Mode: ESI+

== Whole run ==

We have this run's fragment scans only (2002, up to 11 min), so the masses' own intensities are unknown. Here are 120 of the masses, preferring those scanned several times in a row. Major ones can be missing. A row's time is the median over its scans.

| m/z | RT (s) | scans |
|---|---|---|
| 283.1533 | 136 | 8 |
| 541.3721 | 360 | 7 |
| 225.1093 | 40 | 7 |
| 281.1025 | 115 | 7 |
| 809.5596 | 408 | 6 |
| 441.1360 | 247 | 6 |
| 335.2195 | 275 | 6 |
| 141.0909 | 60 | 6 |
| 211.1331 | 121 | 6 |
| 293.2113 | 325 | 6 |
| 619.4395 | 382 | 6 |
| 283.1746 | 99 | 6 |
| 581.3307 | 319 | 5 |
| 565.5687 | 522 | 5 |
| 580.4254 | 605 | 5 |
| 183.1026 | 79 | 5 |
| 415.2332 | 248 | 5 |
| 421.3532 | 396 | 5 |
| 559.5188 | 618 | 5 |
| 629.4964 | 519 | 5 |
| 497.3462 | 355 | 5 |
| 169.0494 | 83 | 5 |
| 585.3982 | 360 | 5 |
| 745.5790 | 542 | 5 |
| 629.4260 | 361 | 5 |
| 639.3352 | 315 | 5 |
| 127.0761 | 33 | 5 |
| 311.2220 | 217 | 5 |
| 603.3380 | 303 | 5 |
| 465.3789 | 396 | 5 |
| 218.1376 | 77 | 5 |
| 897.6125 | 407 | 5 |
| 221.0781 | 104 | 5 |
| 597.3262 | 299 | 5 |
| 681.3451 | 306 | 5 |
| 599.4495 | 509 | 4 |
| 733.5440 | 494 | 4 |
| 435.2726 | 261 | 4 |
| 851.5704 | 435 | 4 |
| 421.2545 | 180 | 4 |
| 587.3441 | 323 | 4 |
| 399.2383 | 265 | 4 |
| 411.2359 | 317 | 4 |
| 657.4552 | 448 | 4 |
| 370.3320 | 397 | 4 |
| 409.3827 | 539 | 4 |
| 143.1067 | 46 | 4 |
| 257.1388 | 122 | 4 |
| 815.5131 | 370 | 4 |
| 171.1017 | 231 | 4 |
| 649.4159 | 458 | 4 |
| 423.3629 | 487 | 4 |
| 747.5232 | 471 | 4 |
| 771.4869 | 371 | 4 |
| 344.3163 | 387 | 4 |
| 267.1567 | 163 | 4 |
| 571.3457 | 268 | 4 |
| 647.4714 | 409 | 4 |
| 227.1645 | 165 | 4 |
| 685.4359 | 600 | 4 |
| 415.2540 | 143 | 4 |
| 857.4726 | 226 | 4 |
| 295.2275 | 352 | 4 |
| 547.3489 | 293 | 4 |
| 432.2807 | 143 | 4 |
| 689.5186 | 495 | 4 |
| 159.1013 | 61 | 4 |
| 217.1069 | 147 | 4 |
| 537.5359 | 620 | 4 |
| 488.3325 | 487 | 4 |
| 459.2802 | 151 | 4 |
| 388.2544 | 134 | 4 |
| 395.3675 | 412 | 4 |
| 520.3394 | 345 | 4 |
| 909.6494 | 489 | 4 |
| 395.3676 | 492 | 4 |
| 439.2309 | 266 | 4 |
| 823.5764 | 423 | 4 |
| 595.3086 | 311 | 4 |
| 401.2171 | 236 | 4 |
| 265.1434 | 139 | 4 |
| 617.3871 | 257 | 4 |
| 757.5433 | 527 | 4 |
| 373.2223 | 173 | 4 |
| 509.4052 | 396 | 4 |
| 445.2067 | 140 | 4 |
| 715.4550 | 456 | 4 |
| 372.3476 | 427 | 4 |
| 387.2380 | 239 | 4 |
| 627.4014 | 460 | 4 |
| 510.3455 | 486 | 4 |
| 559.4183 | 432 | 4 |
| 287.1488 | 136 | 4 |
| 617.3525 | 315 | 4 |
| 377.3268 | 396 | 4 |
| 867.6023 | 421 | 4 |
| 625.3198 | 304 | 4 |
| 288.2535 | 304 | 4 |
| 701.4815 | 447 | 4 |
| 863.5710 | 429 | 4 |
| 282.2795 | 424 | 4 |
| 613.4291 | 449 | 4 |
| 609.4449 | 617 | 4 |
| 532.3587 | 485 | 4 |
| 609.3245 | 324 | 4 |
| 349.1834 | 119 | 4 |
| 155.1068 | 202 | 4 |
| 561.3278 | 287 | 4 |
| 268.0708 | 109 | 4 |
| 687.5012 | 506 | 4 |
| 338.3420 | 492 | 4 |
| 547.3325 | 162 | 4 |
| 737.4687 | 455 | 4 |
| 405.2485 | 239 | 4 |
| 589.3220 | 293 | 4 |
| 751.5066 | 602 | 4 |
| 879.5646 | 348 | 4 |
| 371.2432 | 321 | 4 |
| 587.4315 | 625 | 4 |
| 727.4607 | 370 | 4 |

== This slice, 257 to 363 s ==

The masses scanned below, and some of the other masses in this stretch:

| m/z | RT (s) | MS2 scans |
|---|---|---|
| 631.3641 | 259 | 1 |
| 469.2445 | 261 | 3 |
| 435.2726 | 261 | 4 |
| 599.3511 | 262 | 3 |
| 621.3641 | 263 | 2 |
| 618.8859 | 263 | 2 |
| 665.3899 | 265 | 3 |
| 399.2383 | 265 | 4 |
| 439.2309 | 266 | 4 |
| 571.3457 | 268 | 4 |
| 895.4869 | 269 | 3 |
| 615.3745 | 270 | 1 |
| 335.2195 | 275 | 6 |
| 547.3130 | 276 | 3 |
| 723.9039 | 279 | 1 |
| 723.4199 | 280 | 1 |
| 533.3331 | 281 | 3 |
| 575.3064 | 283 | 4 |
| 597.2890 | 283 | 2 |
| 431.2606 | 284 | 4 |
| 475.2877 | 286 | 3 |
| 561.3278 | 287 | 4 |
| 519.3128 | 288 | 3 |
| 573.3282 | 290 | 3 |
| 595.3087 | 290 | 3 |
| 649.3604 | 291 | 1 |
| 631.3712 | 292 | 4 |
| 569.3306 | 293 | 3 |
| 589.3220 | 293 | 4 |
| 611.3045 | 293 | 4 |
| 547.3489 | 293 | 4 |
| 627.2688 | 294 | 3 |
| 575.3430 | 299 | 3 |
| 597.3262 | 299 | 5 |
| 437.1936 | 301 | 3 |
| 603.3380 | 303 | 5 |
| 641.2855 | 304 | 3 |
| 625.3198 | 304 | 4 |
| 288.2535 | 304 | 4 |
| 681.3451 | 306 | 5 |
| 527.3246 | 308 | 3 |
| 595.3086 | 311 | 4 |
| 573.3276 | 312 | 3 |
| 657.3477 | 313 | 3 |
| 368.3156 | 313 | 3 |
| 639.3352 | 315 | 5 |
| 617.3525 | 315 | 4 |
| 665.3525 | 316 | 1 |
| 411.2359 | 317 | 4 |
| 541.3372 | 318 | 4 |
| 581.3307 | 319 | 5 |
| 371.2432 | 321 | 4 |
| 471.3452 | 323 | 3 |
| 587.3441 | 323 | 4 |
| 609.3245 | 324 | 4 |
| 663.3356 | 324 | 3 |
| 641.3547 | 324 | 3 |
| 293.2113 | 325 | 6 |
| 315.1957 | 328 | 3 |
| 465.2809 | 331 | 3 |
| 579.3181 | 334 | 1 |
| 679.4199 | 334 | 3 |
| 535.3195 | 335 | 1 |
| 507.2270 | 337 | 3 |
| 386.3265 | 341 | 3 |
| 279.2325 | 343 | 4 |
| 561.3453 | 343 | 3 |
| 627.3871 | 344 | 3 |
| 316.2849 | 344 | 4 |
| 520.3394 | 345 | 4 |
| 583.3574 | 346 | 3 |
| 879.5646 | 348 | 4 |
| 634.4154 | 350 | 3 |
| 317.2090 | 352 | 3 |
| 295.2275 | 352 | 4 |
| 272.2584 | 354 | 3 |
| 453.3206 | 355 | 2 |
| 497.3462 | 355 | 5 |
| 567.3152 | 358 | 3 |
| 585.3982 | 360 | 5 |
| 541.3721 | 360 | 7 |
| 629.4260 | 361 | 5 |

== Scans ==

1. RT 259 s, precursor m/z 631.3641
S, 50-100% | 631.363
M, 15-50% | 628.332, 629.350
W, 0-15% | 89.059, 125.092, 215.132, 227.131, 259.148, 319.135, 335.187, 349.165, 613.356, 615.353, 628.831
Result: Mass differences fit H2O to 613.356. Fragments with one fitting formula: 89.059 C4H9O2+. Often a marker: 89.059 (polyethylene glycol unit); isomers are possible.

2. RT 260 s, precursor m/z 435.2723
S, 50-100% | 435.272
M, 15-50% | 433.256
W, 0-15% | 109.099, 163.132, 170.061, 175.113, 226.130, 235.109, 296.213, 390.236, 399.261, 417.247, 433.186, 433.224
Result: Ion formula probably C23H40NaO6+. This scan alone may not settle the call.

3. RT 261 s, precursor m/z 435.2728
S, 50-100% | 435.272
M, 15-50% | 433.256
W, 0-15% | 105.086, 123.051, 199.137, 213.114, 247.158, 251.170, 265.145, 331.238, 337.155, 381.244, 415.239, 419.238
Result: Ion formula probably C23H40NaO6+. This scan alone may not settle the call.

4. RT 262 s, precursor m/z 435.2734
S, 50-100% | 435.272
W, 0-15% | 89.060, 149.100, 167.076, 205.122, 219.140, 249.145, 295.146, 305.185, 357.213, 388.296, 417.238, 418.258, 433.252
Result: Ion formula probably C23H40NaO6+. This scan alone may not settle the call.

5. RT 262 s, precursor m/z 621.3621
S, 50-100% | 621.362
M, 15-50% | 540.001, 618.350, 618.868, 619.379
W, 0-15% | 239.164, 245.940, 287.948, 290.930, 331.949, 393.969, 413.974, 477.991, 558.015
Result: Ion formula probably C34H53O10+. The call may need more than this one scan. Much of the strong signal is not assigned to this ion.

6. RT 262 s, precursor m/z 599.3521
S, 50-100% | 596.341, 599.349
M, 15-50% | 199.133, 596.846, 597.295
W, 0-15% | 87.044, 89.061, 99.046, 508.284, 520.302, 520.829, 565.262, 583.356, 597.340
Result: Fragments with one fitting formula: 87.044 C4H7O2+.

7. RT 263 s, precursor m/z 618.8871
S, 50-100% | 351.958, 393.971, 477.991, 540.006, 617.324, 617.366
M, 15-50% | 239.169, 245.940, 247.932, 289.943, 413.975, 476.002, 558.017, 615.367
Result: Likely inorganic or metal-containing ion. (p = 0.80)

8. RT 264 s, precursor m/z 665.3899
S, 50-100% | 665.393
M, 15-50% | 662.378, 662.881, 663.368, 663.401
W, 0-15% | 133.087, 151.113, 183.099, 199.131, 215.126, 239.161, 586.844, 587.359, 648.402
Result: Fragments with one fitting formula: 133.087 C6H13O3+. Often a marker: 133.087 (polyethylene glycol unit); isomers are possible.

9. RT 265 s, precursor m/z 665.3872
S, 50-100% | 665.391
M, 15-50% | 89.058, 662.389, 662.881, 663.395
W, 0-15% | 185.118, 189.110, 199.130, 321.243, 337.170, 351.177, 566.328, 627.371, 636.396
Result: No confident match or formula.

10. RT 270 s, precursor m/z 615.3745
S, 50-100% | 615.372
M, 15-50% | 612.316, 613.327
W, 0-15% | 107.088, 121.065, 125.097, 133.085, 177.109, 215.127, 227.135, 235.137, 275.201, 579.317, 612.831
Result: Fragments with one fitting formula: 121.065 C8H9O+.

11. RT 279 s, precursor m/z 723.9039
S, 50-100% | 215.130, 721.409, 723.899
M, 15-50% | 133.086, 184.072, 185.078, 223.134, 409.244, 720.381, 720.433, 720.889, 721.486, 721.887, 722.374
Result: Fragments with one fitting formula: 133.086 C6H13O3+. Often a marker: 133.086 (polyethylene glycol unit); isomers are possible.

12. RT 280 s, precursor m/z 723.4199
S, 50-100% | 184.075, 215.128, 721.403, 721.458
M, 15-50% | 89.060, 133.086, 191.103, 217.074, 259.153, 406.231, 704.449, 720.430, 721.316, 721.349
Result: Fragments with one fitting formula: 133.086 C6H13O3+, 89.060 C4H9O2+. Often a marker: 133.086 (polyethylene glycol unit), 89.060 (polyethylene glycol unit); isomers are possible.

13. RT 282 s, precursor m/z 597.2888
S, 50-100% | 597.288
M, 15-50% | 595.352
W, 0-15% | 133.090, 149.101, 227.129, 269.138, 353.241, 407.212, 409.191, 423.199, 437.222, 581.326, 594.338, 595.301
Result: Ion formula probably C28H46NaO12+. This scan alone may not settle the call.

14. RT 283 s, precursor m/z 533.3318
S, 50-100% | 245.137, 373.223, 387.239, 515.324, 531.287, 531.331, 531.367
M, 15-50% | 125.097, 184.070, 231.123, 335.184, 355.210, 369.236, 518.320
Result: Fragments with one fitting formula: 125.097 C8H13O+.

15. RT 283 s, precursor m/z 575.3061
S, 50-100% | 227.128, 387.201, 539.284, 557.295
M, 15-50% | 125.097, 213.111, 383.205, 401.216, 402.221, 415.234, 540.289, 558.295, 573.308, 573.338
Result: Ion formula probably C28H47O12+. This scan alone may not settle the call.

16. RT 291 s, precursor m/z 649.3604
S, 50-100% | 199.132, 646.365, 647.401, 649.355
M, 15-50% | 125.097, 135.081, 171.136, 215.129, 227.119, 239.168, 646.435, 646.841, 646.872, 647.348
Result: Unknown.

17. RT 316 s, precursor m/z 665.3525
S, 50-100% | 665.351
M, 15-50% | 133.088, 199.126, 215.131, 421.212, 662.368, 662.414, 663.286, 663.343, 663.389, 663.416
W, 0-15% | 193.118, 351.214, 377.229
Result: Not annotated.

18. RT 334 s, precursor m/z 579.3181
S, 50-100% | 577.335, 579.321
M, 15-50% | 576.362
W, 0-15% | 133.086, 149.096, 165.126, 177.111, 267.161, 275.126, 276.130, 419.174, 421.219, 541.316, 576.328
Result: Fragments with one fitting formula: 149.096 C10H13O+, 133.086 C6H13O3+.

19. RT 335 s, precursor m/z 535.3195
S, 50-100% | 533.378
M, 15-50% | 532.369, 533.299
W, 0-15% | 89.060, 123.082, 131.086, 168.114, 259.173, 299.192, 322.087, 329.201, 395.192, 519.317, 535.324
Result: Fragments with one fitting formula: 131.086 C10H11+, 89.060 C4H9O2+.

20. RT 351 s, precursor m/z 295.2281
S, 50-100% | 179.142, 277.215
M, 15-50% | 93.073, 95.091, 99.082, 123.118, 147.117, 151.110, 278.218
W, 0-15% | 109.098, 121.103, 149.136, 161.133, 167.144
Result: Ion formula probably C18H31O3+. This scan alone may not settle the call.

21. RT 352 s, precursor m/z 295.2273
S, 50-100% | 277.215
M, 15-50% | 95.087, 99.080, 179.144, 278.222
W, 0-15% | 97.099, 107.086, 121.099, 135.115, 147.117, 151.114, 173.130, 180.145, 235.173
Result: The ion is C18H31O3+. This scan alone may not settle the call.

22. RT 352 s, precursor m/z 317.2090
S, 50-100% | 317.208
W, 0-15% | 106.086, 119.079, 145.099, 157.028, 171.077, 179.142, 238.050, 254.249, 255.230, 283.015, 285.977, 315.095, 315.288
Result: Ion formula probably C18H30NaO3+. This scan alone may not settle the call.

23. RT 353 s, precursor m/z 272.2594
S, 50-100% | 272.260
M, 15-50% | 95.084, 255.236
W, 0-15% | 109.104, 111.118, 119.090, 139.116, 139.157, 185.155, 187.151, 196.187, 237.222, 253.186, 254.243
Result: Ion formula probably C16H34NO2+. This scan alone may not settle the call.

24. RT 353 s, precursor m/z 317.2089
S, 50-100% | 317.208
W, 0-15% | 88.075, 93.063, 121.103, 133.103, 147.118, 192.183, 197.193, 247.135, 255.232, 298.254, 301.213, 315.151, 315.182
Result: Ion formula probably C18H30NaO3+. This scan alone may not settle the call.

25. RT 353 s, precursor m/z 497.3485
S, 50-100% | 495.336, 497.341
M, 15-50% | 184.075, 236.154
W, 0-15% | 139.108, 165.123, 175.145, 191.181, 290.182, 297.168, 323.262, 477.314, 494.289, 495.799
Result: Fragments with one fitting formula: 165.123 C6H17N2O3+.

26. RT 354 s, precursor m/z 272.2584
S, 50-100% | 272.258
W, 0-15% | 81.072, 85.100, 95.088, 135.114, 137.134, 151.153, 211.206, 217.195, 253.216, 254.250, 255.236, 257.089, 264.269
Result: The ion is C16H34NO2+.

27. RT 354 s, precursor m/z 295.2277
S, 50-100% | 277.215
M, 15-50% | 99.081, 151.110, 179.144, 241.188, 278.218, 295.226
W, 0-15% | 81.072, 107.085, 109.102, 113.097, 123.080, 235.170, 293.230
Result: The ion is C18H31O3+. This scan alone may not settle the call.

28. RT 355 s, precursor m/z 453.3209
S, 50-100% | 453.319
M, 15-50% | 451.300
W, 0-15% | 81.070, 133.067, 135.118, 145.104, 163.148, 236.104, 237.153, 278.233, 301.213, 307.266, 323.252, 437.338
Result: Fragments with one fitting formula: 163.148 C12H19+, 81.070 C6H9+.

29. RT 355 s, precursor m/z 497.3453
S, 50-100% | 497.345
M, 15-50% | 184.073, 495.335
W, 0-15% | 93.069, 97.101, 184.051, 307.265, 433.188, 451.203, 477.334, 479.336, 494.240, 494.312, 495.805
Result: Mass differences fit H2O to 479.336. Fragments with one fitting formula: 97.101 C7H13+.

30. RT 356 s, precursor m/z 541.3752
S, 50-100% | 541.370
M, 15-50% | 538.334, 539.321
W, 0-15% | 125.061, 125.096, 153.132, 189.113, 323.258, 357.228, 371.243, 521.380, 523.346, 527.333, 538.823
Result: Not annotated.

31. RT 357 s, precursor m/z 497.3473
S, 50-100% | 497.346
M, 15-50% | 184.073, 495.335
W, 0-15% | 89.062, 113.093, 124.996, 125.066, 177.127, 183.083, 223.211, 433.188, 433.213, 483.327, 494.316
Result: No annotation.

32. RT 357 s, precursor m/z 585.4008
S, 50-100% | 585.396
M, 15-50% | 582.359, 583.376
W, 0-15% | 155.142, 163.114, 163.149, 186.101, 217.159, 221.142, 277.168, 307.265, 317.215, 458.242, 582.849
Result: Fragments with one fitting formula: 163.149 C12H19+.

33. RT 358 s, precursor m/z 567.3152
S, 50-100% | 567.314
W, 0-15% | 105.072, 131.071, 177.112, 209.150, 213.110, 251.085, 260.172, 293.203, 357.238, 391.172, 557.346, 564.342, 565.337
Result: Ion formula probably C28H48NaO10+. This ion alone may not settle the call.

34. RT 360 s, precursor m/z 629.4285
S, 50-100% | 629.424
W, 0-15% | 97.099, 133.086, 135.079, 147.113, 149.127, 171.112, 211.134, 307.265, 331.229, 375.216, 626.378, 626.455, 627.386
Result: Fragments with one fitting formula: 147.113 C6H15N2O2+, 133.086 C6H13O3+. Often a marker: 133.086 (polyethylene glycol unit); isomers are possible.

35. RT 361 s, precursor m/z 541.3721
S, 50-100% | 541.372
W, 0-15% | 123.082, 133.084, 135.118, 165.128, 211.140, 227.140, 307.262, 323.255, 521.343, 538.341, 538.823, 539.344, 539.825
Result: Fragments with one fitting formula: 165.128 C11H17O+.

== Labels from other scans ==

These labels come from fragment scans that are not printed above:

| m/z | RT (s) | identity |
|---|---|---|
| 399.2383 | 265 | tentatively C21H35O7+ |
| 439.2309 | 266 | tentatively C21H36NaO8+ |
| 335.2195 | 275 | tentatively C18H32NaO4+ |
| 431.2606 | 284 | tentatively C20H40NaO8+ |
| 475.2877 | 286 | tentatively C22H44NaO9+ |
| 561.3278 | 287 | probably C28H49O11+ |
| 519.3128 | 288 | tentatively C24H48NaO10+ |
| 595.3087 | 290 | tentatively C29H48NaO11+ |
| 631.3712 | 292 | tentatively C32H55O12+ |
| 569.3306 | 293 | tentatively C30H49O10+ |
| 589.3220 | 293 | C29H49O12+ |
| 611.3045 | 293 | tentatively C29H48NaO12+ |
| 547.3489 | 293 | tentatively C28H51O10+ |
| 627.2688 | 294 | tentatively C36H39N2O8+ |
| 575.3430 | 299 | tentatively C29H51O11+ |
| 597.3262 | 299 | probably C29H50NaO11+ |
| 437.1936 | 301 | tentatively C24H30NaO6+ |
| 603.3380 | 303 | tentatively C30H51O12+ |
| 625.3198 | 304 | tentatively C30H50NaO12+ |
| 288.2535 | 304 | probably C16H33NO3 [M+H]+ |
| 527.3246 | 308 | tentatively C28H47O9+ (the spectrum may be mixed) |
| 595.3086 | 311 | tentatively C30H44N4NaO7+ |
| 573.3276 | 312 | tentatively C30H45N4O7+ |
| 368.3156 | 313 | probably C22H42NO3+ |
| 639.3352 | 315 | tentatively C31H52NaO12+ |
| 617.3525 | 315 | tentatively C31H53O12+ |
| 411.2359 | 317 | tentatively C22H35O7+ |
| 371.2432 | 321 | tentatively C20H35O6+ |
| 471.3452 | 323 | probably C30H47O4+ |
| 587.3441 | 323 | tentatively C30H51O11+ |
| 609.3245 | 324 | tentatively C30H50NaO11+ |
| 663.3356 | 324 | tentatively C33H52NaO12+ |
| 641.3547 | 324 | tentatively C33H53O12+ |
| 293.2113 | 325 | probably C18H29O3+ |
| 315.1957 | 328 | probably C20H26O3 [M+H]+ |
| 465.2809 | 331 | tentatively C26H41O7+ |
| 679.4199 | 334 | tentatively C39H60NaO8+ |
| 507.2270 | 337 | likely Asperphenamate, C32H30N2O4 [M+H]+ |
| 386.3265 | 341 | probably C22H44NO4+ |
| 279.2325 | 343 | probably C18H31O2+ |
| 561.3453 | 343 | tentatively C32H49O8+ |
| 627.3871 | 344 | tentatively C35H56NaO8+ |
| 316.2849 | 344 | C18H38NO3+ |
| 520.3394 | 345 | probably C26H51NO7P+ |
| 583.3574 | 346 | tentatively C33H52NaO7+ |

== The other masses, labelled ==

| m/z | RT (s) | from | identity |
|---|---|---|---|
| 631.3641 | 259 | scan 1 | unlabelled |
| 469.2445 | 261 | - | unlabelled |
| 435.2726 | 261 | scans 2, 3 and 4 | tentatively C23H40NaO6+ |
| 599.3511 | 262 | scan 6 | unlabelled |
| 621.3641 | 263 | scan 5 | tentatively C34H53O10+ (the spectrum may be mixed), in a PEG-type series, so probably a contaminant |
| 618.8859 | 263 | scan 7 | probably an inorganic or metal-containing ion |
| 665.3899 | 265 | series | probably an ethoxylated polymer, in a series 44.026 Da apart in neutral mass |
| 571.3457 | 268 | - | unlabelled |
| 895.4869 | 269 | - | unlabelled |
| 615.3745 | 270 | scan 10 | unlabelled |
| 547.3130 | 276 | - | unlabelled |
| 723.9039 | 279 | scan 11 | unlabelled |
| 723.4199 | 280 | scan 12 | unlabelled |
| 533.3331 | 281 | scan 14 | unlabelled |
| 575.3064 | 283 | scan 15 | tentatively C28H47O12+ |
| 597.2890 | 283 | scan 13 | tentatively C28H46NaO12+ |
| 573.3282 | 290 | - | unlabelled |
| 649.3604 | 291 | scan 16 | unlabelled |
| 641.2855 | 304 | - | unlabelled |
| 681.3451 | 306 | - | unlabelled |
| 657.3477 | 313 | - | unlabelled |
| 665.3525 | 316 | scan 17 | unlabelled |
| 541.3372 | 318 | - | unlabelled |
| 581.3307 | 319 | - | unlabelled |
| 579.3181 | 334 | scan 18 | unlabelled |
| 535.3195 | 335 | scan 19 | unlabelled |
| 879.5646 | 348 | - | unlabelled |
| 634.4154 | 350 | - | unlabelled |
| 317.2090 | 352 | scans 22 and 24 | tentatively C18H30NaO3+ |
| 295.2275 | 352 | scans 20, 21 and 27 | tentatively C18H31O3+ |
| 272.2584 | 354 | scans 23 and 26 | tentatively C16H34NO2+ |
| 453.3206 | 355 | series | probably an ethoxylated polymer, in a series 44.026 Da apart in neutral mass |
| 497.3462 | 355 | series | probably an ethoxylated polymer, in a series 44.026 Da apart in neutral mass |
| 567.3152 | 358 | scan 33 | tentatively C28H48NaO10+ |
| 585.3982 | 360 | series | probably an ethoxylated polymer, in a series 44.026 Da apart in neutral mass |
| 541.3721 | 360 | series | probably an ethoxylated polymer, in a series 44.026 Da apart in neutral mass |
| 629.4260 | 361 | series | probably an ethoxylated polymer, in a series 44.026 Da apart in neutral mass |